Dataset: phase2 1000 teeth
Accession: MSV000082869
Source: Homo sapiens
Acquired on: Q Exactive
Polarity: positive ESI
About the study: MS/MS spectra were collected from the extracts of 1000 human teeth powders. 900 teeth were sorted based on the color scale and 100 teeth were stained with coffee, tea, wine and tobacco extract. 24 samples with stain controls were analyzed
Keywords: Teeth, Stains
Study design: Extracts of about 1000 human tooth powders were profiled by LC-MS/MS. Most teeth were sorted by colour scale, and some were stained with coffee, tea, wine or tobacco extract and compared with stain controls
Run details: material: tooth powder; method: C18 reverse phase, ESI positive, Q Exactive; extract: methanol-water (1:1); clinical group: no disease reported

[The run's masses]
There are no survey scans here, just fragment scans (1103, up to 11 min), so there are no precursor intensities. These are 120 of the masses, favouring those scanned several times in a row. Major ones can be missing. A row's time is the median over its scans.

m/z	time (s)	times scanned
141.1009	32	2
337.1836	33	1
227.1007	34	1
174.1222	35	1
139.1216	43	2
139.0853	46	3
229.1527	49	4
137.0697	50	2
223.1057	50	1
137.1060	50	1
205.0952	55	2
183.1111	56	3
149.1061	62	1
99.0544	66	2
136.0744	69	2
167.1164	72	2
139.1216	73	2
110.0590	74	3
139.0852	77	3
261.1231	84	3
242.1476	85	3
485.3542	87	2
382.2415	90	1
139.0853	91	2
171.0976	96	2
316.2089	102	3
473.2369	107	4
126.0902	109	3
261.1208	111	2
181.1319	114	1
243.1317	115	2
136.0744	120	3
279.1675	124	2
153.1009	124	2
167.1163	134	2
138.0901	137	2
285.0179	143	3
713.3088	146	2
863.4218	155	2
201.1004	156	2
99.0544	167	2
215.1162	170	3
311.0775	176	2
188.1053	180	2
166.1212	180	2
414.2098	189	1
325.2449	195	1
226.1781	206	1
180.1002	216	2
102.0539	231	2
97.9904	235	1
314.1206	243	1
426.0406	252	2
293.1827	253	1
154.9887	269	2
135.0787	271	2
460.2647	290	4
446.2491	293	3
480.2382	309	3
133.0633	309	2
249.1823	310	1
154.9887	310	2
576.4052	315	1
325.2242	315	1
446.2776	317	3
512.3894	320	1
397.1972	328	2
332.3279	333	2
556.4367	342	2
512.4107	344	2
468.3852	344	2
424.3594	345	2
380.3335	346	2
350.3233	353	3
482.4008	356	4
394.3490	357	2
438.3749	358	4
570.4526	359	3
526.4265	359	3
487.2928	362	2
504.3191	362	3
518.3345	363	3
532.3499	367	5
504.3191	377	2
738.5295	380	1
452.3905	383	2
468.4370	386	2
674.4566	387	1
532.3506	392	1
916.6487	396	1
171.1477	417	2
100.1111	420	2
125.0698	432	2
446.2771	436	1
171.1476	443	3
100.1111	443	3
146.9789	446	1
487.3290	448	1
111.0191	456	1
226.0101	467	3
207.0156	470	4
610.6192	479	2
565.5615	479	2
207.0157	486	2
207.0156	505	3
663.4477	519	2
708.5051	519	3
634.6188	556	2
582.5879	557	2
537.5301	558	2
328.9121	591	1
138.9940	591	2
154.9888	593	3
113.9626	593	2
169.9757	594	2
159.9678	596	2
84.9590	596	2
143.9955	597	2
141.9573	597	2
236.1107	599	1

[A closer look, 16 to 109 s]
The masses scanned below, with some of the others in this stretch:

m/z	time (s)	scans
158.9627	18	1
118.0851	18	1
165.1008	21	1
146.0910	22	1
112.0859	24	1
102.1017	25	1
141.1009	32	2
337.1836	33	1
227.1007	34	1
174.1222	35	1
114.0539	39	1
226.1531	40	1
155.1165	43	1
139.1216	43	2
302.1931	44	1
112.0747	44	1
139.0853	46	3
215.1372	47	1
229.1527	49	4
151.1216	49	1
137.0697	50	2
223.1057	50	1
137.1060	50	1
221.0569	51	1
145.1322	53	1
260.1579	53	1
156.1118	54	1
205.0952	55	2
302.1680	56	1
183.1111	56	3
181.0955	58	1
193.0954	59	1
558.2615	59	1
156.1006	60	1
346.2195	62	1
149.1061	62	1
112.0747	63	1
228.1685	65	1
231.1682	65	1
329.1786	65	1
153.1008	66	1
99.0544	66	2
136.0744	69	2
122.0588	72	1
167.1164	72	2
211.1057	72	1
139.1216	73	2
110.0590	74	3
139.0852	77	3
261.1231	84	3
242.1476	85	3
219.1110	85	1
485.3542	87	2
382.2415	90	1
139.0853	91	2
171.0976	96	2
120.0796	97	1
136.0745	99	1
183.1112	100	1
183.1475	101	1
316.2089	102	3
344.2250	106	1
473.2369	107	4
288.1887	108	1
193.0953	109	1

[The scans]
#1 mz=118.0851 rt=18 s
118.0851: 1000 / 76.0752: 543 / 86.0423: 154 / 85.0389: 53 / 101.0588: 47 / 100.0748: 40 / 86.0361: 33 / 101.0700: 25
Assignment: Ion formula C5H12NO2+; adduct and structure open.
Assigned peaks: 76.0752 C3H10NO+ (C2H2O lost); 100.0748 C5H10NO+ (H2O lost); 101.0588 C5H9O2+ (NH3 lost); 118.0851 precursor

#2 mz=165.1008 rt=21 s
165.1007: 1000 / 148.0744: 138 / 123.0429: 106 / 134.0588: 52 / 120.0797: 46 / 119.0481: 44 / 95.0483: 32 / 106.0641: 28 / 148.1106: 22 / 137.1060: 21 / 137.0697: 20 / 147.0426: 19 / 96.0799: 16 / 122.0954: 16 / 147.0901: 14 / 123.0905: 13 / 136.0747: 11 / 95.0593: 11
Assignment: Ion formula C9H13N2O+; adduct and structure open.
Assigned peaks: 95.0483 C6H7O+ (C3H6N2 lost); 95.0593 C5H7N2+ (C4H6O lost); 96.0799 C6H10N+ (C3H3NO lost); 106.0641 C7H8N+ (C2H5NO lost); 119.0481 C8H7O+ (CH6N2 lost); 120.0797 C8H10N+ (CH3NO lost); 122.0954 C8H12N+ (HNCO lost); 123.0905 C7H11N2+ (C2H2O lost); 134.0588 C8H8NO+ (CH5N lost); 136.0747 C8H10NO+ (CH3N lost); 137.0697 C7H9N2O+ (C2H4 lost); 137.1060 C8H13N2+ (CO lost); 147.0901 C9H11N2+ (H2O lost); 148.0744 C9H10NO+ (NH3 lost); 165.1007 precursor

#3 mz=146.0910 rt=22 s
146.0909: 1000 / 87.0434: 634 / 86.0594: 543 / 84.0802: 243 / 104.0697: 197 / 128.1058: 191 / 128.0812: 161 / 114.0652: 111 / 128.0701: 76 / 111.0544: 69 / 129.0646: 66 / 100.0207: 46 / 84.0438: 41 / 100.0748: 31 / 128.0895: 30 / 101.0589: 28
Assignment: C5H12N3O2+; most likely C5H11N3O2 as [M+H]+. No structure assigned.
Assigned peaks: 84.0438 C4H6NO+ (CH6N2O lost); 86.0594 C4H8NO+ (CH4N2O lost); 87.0434 C4H7O2+ (CH5N3 lost); 104.0697 C4H10NO2+ (CH2N2 lost); 111.0544 C5H7N2O+ (H2O + NH3 lost); 114.0652 C4H8N3O+ (CH4O lost); 128.0812 C5H10N3O+ (H2O lost); 129.0646 C5H9N2O2+ (NH3 lost); 146.0909 precursor
Ranked candidates for C5H11N3O2 [M+H]+: 4-guanidinobutanoic acid, NC(N)=NCCCC(=O)O, p=0.49; 4-(hydrazinylmethylideneamino)butanoic acid, NN=CNCCCC(=O)O, p=0.08; none of these, p=0.43

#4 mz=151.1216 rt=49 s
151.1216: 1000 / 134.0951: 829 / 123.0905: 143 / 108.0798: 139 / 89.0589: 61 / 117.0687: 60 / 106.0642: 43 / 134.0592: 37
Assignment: Ion formula C9H15N2+; adduct and structure open.
Assigned peaks: 106.0642 C7H8N+ (C2H7N lost); 108.0798 C7H10N+ (C2H5N lost); 123.0905 C7H11N2+ (C2H4 lost); 134.0951 C9H12N+ (NH3 lost); 151.1216 precursor

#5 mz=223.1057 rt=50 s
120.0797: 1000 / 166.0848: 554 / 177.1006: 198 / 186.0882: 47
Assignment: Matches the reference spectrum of Glycyl-L-phenylalanine. Formula C11H14N2O3, ion [M+H]+, structure NCC(=O)NC(Cc1ccccc1)C(=O)O. Belongs to Carboxylic acids and derivatives.
Assigned peaks: 120.0797 C8H10N+ phenylalanine immonium; 166.0848 C9H12NO2+ (*NC(Cc1ccccc1)C(=O)O); 177.1006 C10H13N2O+ (CH2O2 lost)

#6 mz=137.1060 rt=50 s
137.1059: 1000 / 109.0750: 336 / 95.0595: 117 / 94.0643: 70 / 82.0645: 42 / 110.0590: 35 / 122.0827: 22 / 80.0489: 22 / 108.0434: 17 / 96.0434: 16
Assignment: Ion formula C8H13N2+; adduct and structure open.
Assigned peaks: 80.0489 C5H6N+ (C3H7N lost); 82.0645 C5H8N+ (C3H5N lost); 94.0643 C6H8N+ (C2H5N lost); 95.0595 C5H7N2+ (C3H6 lost); 109.0750 C6H9N2+ (C2H4 lost); 137.1059 precursor

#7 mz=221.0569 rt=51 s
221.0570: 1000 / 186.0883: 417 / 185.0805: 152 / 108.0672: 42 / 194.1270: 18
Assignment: C10H10ClN4+; most likely C10H9ClN4 as [M+H]+. No structure assigned.
Assigned peaks: 108.0672 C6H8N2+•; 185.0805 C10H9N4+ (HCl lost); 186.0883 C10H10N4+•; 221.0570 precursor
Ranked candidates for C10H9ClN4 [M+H]+: 4-N-(6-chloropyridazin-3-yl)benzene-1,4-diamine, Nc1ccc(Nc2ccc(Cl)nn2)cc1, p=0.15; 4-N-(5-chloropyrimidin-2-yl)benzene-1,4-diamine, Nc1ccc(Nc2ncc(Cl)cn2)cc1, p=0.04; Nc1ccc(Nc2nccc(Cl)n2)cc1 (in silico), p=0.03; none of these, p=0.78

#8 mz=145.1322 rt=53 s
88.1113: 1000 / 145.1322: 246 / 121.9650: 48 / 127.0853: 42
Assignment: C7H17N2O+; most likely C7H16N2O as [M+H]+. No structure assigned. Class: Carboxylic acids and derivatives.
Assigned peaks: 88.1113 C5H14N+ (C2H3NO lost); 145.1322 precursor
Ranked candidates for C7H16N2O [M+H]+: 2-amino-N-(3-methylbutyl)acetamide, CC(C)CCNC(=O)CN (in silico), p=0.04; 2-amino-N-(2-methylbutyl)acetamide, CCC(C)CNC(=O)CN (in silico), p=0.04; 2-amino-N-pentylacetamide, CCCCCNC(=O)CN (in silico), p=0.03; none of these, p=0.89

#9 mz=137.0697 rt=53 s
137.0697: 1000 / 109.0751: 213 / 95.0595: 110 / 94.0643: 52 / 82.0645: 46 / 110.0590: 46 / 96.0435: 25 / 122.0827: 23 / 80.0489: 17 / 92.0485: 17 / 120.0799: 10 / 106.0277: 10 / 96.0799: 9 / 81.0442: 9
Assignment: Ion formula C7H9N2O+; adduct and structure open.
Assigned peaks: 80.0489 C5H6N+ (C2H3NO lost); 81.0442 C4H5N2+ (C3H4O lost); 82.0645 C5H8N+ (C2HNO lost); 92.0485 C6H6N+ (CH3NO lost); 94.0643 C6H8N+ (HNCO lost); 95.0595 C5H7N2+ (C2H2O lost); 96.0435 C5H6NO+ (C2H3N lost); 106.0277 C6H4NO+ (CH5N lost); 109.0751 C6H9N2+ (CO lost); 110.0590 C6H8NO+ (HCN lost); 137.0697 precursor

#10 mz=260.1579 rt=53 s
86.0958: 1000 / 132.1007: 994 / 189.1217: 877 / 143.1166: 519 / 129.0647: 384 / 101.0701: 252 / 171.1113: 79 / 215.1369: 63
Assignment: C11H22N3O4+; most likely C11H21N3O4 as [M+H]+. No structure assigned. Class: Polypeptides.
Assigned peaks: 86.0958 C5H12N+ (C6H10N2O4 lost); 101.0701 C4H9N2O+ (C7H13NO3 lost); 129.0647 C5H9N2O2+ (C6H13NO2 lost); 132.1007 C6H14NO2+ (C5H8N2O2 lost); 143.1166 C7H15N2O+ (C4H7NO3 lost); 171.1113 C8H15N2O2+ (C3H7NO2 lost); 189.1217 C8H17N2O3+ (C3H5NO lost); 215.1369 C10H19N2O3+ (CH3NO lost)
Ranked candidates for C11H21N3O4 [M+H]+: Ala-Gly-Leu, CC(C)CC(NC(=O)CNC(=O)C(C)N)C(=O)O, p=0.45; Ala-Gly-Ile, CCC(C)C(NC(=O)CNC(=O)C(C)N)C(=O)O, p=0.07; none of these, p=0.48

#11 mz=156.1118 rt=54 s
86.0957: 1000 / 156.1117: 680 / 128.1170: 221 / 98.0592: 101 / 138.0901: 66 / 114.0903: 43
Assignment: C7H14N3O+; most likely C7H13N3O as [M+H]+. No structure assigned.
Assigned peaks: 86.0957 C5H12N+ (C2H2N2O lost); 98.0592 C5H8NO+ (C2H6N2 lost); 114.0903 C6H12NO+ (CH2N2 lost); 128.1170 C6H14N3+ (CO lost); 156.1117 precursor
Ranked candidates for C7H13N3O [M+H]+: 2-amino-4-(2-methylpropyl)-1,4-dihydroimidazol-5-one, CC(C)CC1N=C(N)NC1=O, p=0.23; 2-amino-4-butyl-1,4-dihydroimidazol-5-one, CCCCC1N=C(N)NC1=O, p=0.08; 4-imino-5-(2-methylpropyl)imidazolidin-2-one, CC(C)CC1NC(=O)NC1=N, p=0.04; none of these, p=0.65

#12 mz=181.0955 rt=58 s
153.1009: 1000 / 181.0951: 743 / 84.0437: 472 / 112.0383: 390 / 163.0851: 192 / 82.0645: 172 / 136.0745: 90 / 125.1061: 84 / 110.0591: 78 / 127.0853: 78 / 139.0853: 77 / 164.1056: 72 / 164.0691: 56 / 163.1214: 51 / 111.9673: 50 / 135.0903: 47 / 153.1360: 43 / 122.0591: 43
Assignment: Ion formula C9H13N2O2+; adduct and structure open.
Assigned peaks: 82.0645 C5H8N+ (C4H5NO2 lost); 84.0437 C4H6NO+ (C5H7NO lost); 110.0591 C6H8NO+ (C3H5NO lost); 112.0383 C5H6NO2+ (C4H7N lost); 122.0591 C7H8NO+ (C2H5NO lost); 125.1061 C7H13N2+ (C2O2 lost); 127.0853 C6H11N2O+ (C3H2O lost); 135.0903 C8H11N2+ (CH2O2 lost); 136.0745 C8H10NO+ (CH3NO lost); 139.0853 C7H11N2O+ (C2H2O lost); 153.1009 C8H13N2O+ (CO lost); 163.0851 C9H11N2O+ (H2O lost); 164.0691 C9H10NO2+ (NH3 lost); 181.0951 precursor

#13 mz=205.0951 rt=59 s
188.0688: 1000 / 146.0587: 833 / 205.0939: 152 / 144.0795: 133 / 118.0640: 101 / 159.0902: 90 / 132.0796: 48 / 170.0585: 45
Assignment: [M+H]+, C11H12N2O2, NC(Cc1c[nH]c2ccccc12)C(=O)O, Tryptophan [level 2] Ambiguous: O=C(O)CNCc1c[nH]c2ccccc12 fits too. Compound class: Indoles and derivatives.
Assigned peaks: 118.0640 C8H8N+ (C3H5NO2 lost); 132.0796 C9H10N+ (C2H3NO2 lost); 144.0795 C10H10N+ (CH3NO2 lost); 146.0587 C9H8NO+ (C2H5NO lost); 159.0902 C10H11N2+ (CH2O2 lost); 170.0585 C11H8NO+ (H2O + NH3 lost); 188.0688 C11H10NO2+ (NH3 lost); 205.0939 precursor

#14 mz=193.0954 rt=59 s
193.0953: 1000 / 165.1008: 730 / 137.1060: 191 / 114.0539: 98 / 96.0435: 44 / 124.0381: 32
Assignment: Ion formula C10H13N2O2+; adduct and structure open.
Assigned peaks: 96.0435 C5H6NO+ (C5H7NO lost); 114.0539 C5H8NO2+ (C5H5N lost); 124.0381 C6H6NO2+ (C4H7N lost); 137.1060 C8H13N2+ (C2O2 lost); 165.1008 C9H13N2O+ (CO lost); 193.0953 precursor

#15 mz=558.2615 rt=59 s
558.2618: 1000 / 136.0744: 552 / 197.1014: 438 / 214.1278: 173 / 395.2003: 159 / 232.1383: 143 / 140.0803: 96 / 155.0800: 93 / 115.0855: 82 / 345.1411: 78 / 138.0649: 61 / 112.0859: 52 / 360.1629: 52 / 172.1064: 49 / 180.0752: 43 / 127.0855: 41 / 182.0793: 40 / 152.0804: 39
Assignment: C26H36N7O7+; most likely C26H35N7O7 as [M+H]+. No structure assigned. Class: Polypeptides.
Assigned peaks: 112.0859 C5H10N3+; 115.0855 C5H11N2O+; 127.0855 C6H11N2O+; 136.0744 C8H10NO+; 138.0649 C6H8N3O+; 140.0803 C6H10N3O+; 152.0804 C7H10N3O+; 155.0800 C7H11N2O2+; 172.1064 C7H14N3O2+; 180.0752 C8H10N3O2+; 182.0793 C9H12NO3+; 197.1014 C8H13N4O2+; 214.1278 C8H16N5O2+; 232.1383 C8H18N5O3+; 345.1411 C18H21N2O5+; 360.1629 C17H22N5O4+ (C9H14N2O3 lost); 395.2003 C17H27N6O5+ (C9H9NO2 lost); 558.2618 precursor
Ranked candidates for C26H35N7O7 [M+H]+: N=C(N)NCCCC(NC(=O)CN)C(=O)NC(Cc1ccc(O)cc1)C(=O)NC(Cc1ccc(O)cc1)C(=O)O (in silico), p=0.13; none of these, p=0.87

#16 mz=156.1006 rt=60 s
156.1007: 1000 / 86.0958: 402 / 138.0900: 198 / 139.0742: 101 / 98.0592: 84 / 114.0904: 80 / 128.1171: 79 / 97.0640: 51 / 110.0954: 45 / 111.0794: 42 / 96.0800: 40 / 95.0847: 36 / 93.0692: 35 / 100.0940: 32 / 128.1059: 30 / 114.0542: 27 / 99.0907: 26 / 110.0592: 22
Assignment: C8H14NO2+; most likely C8H13NO2 as [M+H]+. No structure assigned.
Assigned peaks: 86.0958 C5H12N+ (C3H2O2 lost); 93.0692 C7H9+ (CH5NO2 lost); 95.0847 C7H11+ (CH3NO2 lost); 96.0800 C6H10N+ (C2H4O2 lost); 97.0640 C6H9O+ (C2H5NO lost); 98.0592 C5H8NO+ (C3H6O lost); 110.0592 C6H8NO+ (C2H6O lost); 110.0954 C7H12N+ (CH2O2 lost); 111.0794 C7H11O+ (CH3NO lost); 114.0542 C5H8NO2+ (C3H6 lost); 114.0904 C6H12NO+ (C2H2O lost); 128.1059 C7H14NO+ (CO lost); 138.0900 C8H12NO+ (H2O lost); 139.0742 C8H11O2+ (NH3 lost); 156.1007 precursor

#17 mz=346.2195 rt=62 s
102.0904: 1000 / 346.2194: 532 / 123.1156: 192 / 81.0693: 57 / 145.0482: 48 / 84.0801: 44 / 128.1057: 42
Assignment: C17H32NO6+; most likely C17H31NO6 as [M+H]+. No structure assigned.
Assigned peaks: 81.0693 C6H9+; 84.0801 C5H10N+; 102.0904 C5H12NO+; 123.1156 C9H15+; 128.1057 C7H14NO+; 145.0482 C6H9O4+; 346.2194 precursor
Ranked candidates for C17H31NO6 [M+H]+: CC1(C)CC(OC(=O)CCC(=O)OCCO)CC(C)(C)N1CCO (in silico), p=0.16; CC1(C)CC(OCCOC(=O)CCC(=O)O)CC(C)(C)N1CCO (in silico), p=0.05; none of these, p=0.79

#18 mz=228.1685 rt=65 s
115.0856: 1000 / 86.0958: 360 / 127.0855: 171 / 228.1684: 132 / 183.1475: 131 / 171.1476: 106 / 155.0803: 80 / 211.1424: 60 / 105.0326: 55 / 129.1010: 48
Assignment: C11H22N3O2+; most likely C11H21N3O2 as [M+H]+. No structure assigned.
Assigned peaks: 86.0958 C5H12N+ (C6H10N2O2 lost); 105.0326 C7H5O+; 115.0856 C5H11N2O+ (C6H11NO lost); 127.0855 C6H11N2O+ (C5H11NO lost); 129.1010 C6H13N2O+ (C5H9NO lost); 155.0803 C7H11N2O2+ (C4H11N lost); 171.1476 C9H19N2O+ (C2H3NO lost); 183.1475 C10H19N2O+ (CH3NO lost); 211.1424 C11H19N2O2+ (NH3 lost); 228.1684 precursor

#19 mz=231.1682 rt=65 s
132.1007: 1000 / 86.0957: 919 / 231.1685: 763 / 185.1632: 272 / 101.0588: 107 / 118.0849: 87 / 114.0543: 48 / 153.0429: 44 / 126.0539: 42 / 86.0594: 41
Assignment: C11H23N2O3+; most likely C11H22N2O3 as [M+H]+. No structure assigned. Class: Carboxylic acids and derivatives.
Assigned peaks: 86.0594 C4H8NO+ (C7H15NO2 lost); 86.0957 C5H12N+ (C6H11NO3 lost); 101.0588 C5H9O2+ (C6H14N2O lost); 114.0543 C5H8NO2+ (C6H15NO lost); 118.0849 C5H12NO2+ (C6H11NO lost); 126.0539 C6H8NO2+; 132.1007 C6H14NO2+ (C5H9NO lost); 185.1632 C10H21N2O+ (CH2O2 lost); 231.1685 precursor
Ranked candidates for C11H22N2O3 [M+H]+: Valylleucine, CC(C)CC(NC(=O)C(N)C(C)C)C(=O)O, p=0.06; ValylIsoleucine, CCC(C)C(NC(=O)C(N)C(C)C)C(=O)O, p=0.06; none of these, p=0.88

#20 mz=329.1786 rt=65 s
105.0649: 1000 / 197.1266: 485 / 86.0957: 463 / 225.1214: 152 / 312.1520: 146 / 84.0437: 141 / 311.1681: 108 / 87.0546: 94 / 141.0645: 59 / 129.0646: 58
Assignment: C14H25N4O5+; most likely C14H24N4O5 as [M+H]+. No structure assigned.
Assigned peaks: 84.0437 C4H6NO+; 86.0957 C5H12N+; 87.0546 C3H7N2O+; 105.0649 C3H9N2O2+; 129.0646 C5H9N2O2+; 141.0645 C6H9N2O2+ (C8H16N2O3 lost); 197.1266 C10H17N2O2+ (C4H8N2O3 lost); 225.1214 C11H17N2O3+ (C3H8N2O2 lost); 311.1681 C14H23N4O4+ (H2O lost); 312.1520 C14H22N3O5+ (NH3 lost)
Ranked candidates for C14H24N4O5 [M+H]+: CC(C)CC(NC(=O)C1CCC(=O)N1)C(=O)NC(CO)C(N)=O (in silico), p=0.19; none of these, p=0.81

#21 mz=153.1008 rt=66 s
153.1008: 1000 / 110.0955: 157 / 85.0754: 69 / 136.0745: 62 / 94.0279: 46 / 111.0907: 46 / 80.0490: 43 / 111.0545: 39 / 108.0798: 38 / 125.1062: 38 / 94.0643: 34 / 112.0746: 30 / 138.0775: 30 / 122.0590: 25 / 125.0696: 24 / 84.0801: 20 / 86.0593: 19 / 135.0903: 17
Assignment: Ion formula C8H13N2O+; adduct and structure open.
Assigned peaks: 80.0490 C5H6N+ (C3H7NO lost); 84.0801 C5H10N+ (C3H3NO lost); 85.0754 C4H9N2+ (C4H4O lost); 86.0593 C4H8NO+ (C4H5N lost); 94.0279 C5H4NO+ (C3H9N lost); 94.0643 C6H8N+ (C2H5NO lost); 108.0798 C7H10N+ (CH3NO lost); 110.0955 C7H12N+ (HNCO lost); 111.0545 C5H7N2O+ (C3H6 lost); 111.0907 C6H11N2+ (C2H2O lost); 112.0746 C6H10NO+ (C2H3N lost); 122.0590 C7H8NO+ (CH5N lost); 125.0696 C6H9N2O+ (C2H4 lost); 125.1062 C7H13N2+ (CO lost); 135.0903 C8H11N2+ (H2O lost); 136.0745 C8H10NO+ (NH3 lost); 138.0775 C7H10N2O+•; 153.1008 precursor

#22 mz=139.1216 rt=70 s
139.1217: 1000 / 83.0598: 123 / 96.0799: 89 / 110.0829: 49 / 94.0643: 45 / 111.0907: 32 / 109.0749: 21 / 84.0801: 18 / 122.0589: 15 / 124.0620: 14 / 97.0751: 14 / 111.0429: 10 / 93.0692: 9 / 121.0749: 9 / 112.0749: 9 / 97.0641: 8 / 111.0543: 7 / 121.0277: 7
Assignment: C8H15N2+; most likely C8H14N2 as [M+H]+. No structure assigned.
Assigned peaks: 83.0598 C4H7N2+ (C4H8 lost); 84.0801 C5H10N+ (C3H5N lost); 93.0692 C7H9+ (CH6N2 lost); 94.0643 C6H8N+ (C2H7N lost); 96.0799 C6H10N+ (C2H5N lost); 97.0751 C5H9N2+ (C3H6 lost); 109.0749 C6H9N2+ (C2H6 lost); 111.0907 C6H11N2+ (C2H4 lost); 139.1217 precursor
Ranked candidates: C4mim, CCCCn1cc[n+](C)c1 as [M]+, p=0.15; 5-(2-methylbutyl)-1H-imidazole, CCC(C)Cc1cnc[nH]1 as [M+H]+, p=0.04; none of these, p=0.81

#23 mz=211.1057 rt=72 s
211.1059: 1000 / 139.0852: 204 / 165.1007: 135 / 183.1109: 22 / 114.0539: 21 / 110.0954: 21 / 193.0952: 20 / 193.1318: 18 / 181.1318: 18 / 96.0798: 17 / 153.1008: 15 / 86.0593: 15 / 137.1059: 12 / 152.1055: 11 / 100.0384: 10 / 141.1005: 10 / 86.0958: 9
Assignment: Ion formula C10H15N2O3+; adduct and structure open.
Assigned peaks: 86.0593 C4H8NO+ (C6H7NO2 lost); 86.0958 C5H12N+ (C5H3NO3 lost); 96.0798 C6H10N+ (C4H5NO3 lost); 100.0384 C4H6NO2+ (C6H9NO lost); 110.0954 C7H12N+ (C3H3NO3 lost); 114.0539 C5H8NO2+ (C5H7NO lost); 137.1059 C8H13N2+ (C2H2O3 lost); 139.0852 C7H11N2O+ (C3H4O2 lost); 141.1005 C7H13N2O+ (C3H2O2 lost); 152.1055 C9H14NO+ (CHNO2 lost); 153.1008 C8H13N2O+ (C2H2O2 lost); 165.1007 C9H13N2O+ (CH2O2 lost); 183.1109 C9H15N2O2+ (CO lost); 193.0952 C10H13N2O2+ (H2O lost); 211.1059 precursor
Ranked candidates for C10H14N2O3 [M+H]+: Cyclic-Pro-hyp, O=C1C2CC(O)CN2C(=O)C2CCCN12, p=0.11; none of these, p=0.89

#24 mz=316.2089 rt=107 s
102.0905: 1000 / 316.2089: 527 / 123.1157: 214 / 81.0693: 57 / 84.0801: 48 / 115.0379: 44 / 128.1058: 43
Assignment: C16H30NO5+; most likely C16H29NO5 as [M+H]+. No structure assigned. Class: Fatty Acyls.
Assigned peaks: 81.0693 C6H9+; 84.0801 C5H10N+; 102.0905 C5H12NO+; 115.0379 C5H7O3+; 123.1157 C9H15+ (C7H15NO5 lost); 128.1058 C7H14NO+ (C9H16O4 lost); 316.2089 precursor
Ranked candidates for C16H29NO5 [M+H]+: COC(=O)CCC(=O)OCCN1C(C)(C)CC(O)CC1(C)C, p=0.11; CC1(C)CC(OC(=O)CCCC(=O)O)CC(C)(C)N1CCO (in silico), p=0.03; COC(=O)CCC(=O)OC1CC(C)(C)N(CCO)C(C)(C)C1 (in silico), p=0.03; none of these, p=0.83

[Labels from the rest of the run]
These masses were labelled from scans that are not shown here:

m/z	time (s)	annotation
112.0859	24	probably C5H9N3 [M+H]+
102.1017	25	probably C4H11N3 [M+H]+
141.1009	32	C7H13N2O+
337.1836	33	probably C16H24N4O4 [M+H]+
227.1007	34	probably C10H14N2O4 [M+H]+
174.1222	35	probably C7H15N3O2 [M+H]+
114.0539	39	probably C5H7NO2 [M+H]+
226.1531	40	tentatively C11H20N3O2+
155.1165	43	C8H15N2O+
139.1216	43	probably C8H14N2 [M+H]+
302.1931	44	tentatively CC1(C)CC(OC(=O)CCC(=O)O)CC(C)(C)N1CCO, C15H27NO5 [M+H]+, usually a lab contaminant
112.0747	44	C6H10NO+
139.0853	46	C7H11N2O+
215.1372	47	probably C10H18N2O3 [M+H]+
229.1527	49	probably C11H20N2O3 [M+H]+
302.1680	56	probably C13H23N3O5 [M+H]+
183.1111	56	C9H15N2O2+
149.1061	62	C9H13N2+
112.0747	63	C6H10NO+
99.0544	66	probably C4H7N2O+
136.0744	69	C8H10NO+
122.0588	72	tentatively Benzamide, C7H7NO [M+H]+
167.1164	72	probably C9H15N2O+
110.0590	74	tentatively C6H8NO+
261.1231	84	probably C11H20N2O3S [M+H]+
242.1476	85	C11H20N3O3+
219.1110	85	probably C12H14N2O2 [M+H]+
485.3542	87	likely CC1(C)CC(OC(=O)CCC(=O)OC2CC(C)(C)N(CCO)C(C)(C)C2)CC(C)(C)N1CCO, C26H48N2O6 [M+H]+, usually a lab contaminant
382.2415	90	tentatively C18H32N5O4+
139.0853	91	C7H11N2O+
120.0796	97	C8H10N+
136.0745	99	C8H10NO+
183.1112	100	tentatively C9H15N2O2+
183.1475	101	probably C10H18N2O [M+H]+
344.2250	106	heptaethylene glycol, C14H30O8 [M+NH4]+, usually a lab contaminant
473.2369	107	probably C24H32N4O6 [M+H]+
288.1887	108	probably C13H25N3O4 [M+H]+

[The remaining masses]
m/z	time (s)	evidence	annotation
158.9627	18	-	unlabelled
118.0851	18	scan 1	C5H12NO2+
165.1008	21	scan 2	C9H13N2O+
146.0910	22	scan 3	probably C5H11N3O2 [M+H]+
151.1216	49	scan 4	C9H15N2+
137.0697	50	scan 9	C7H9N2O+
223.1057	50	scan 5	putatively Glycyl-L-phenylalanine, C11H14N2O3 [M+H]+
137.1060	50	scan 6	C8H13N2+
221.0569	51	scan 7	probably C10H9ClN4 [M+H]+
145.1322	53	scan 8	probably C7H16N2O [M+H]+
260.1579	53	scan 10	probably C11H21N3O4 [M+H]+
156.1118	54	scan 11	probably C7H13N3O [M+H]+
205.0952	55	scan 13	putatively Tryptophan or an isomer, C11H12N2O2 [M+H]+
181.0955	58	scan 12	C9H13N2O2+
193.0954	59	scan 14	C10H13N2O2+
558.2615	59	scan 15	probably C26H35N7O7 [M+H]+
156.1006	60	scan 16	probably C8H13NO2 [M+H]+
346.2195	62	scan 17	probably C17H31NO6 [M+H]+
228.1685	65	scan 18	probably C11H21N3O2 [M+H]+
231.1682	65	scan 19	probably C11H22N2O3 [M+H]+
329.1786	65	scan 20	probably C14H24N4O5 [M+H]+
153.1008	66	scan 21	C8H13N2O+
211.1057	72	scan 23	C10H15N2O3+
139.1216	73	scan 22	probably C8H14N2 [M+H]+
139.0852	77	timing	probably [M+NH4]+ of the molecule that gives 122.0588 (tentatively Benzamide)
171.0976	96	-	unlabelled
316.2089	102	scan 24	probably C16H29NO5 [M+H]+
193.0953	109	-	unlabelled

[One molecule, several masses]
- At 72 s, 2 masses probably come from one molecule, tentatively Benzamide (C7H7NO): 122.0588 [M+H]+ and 139.0852 [M+NH4]+.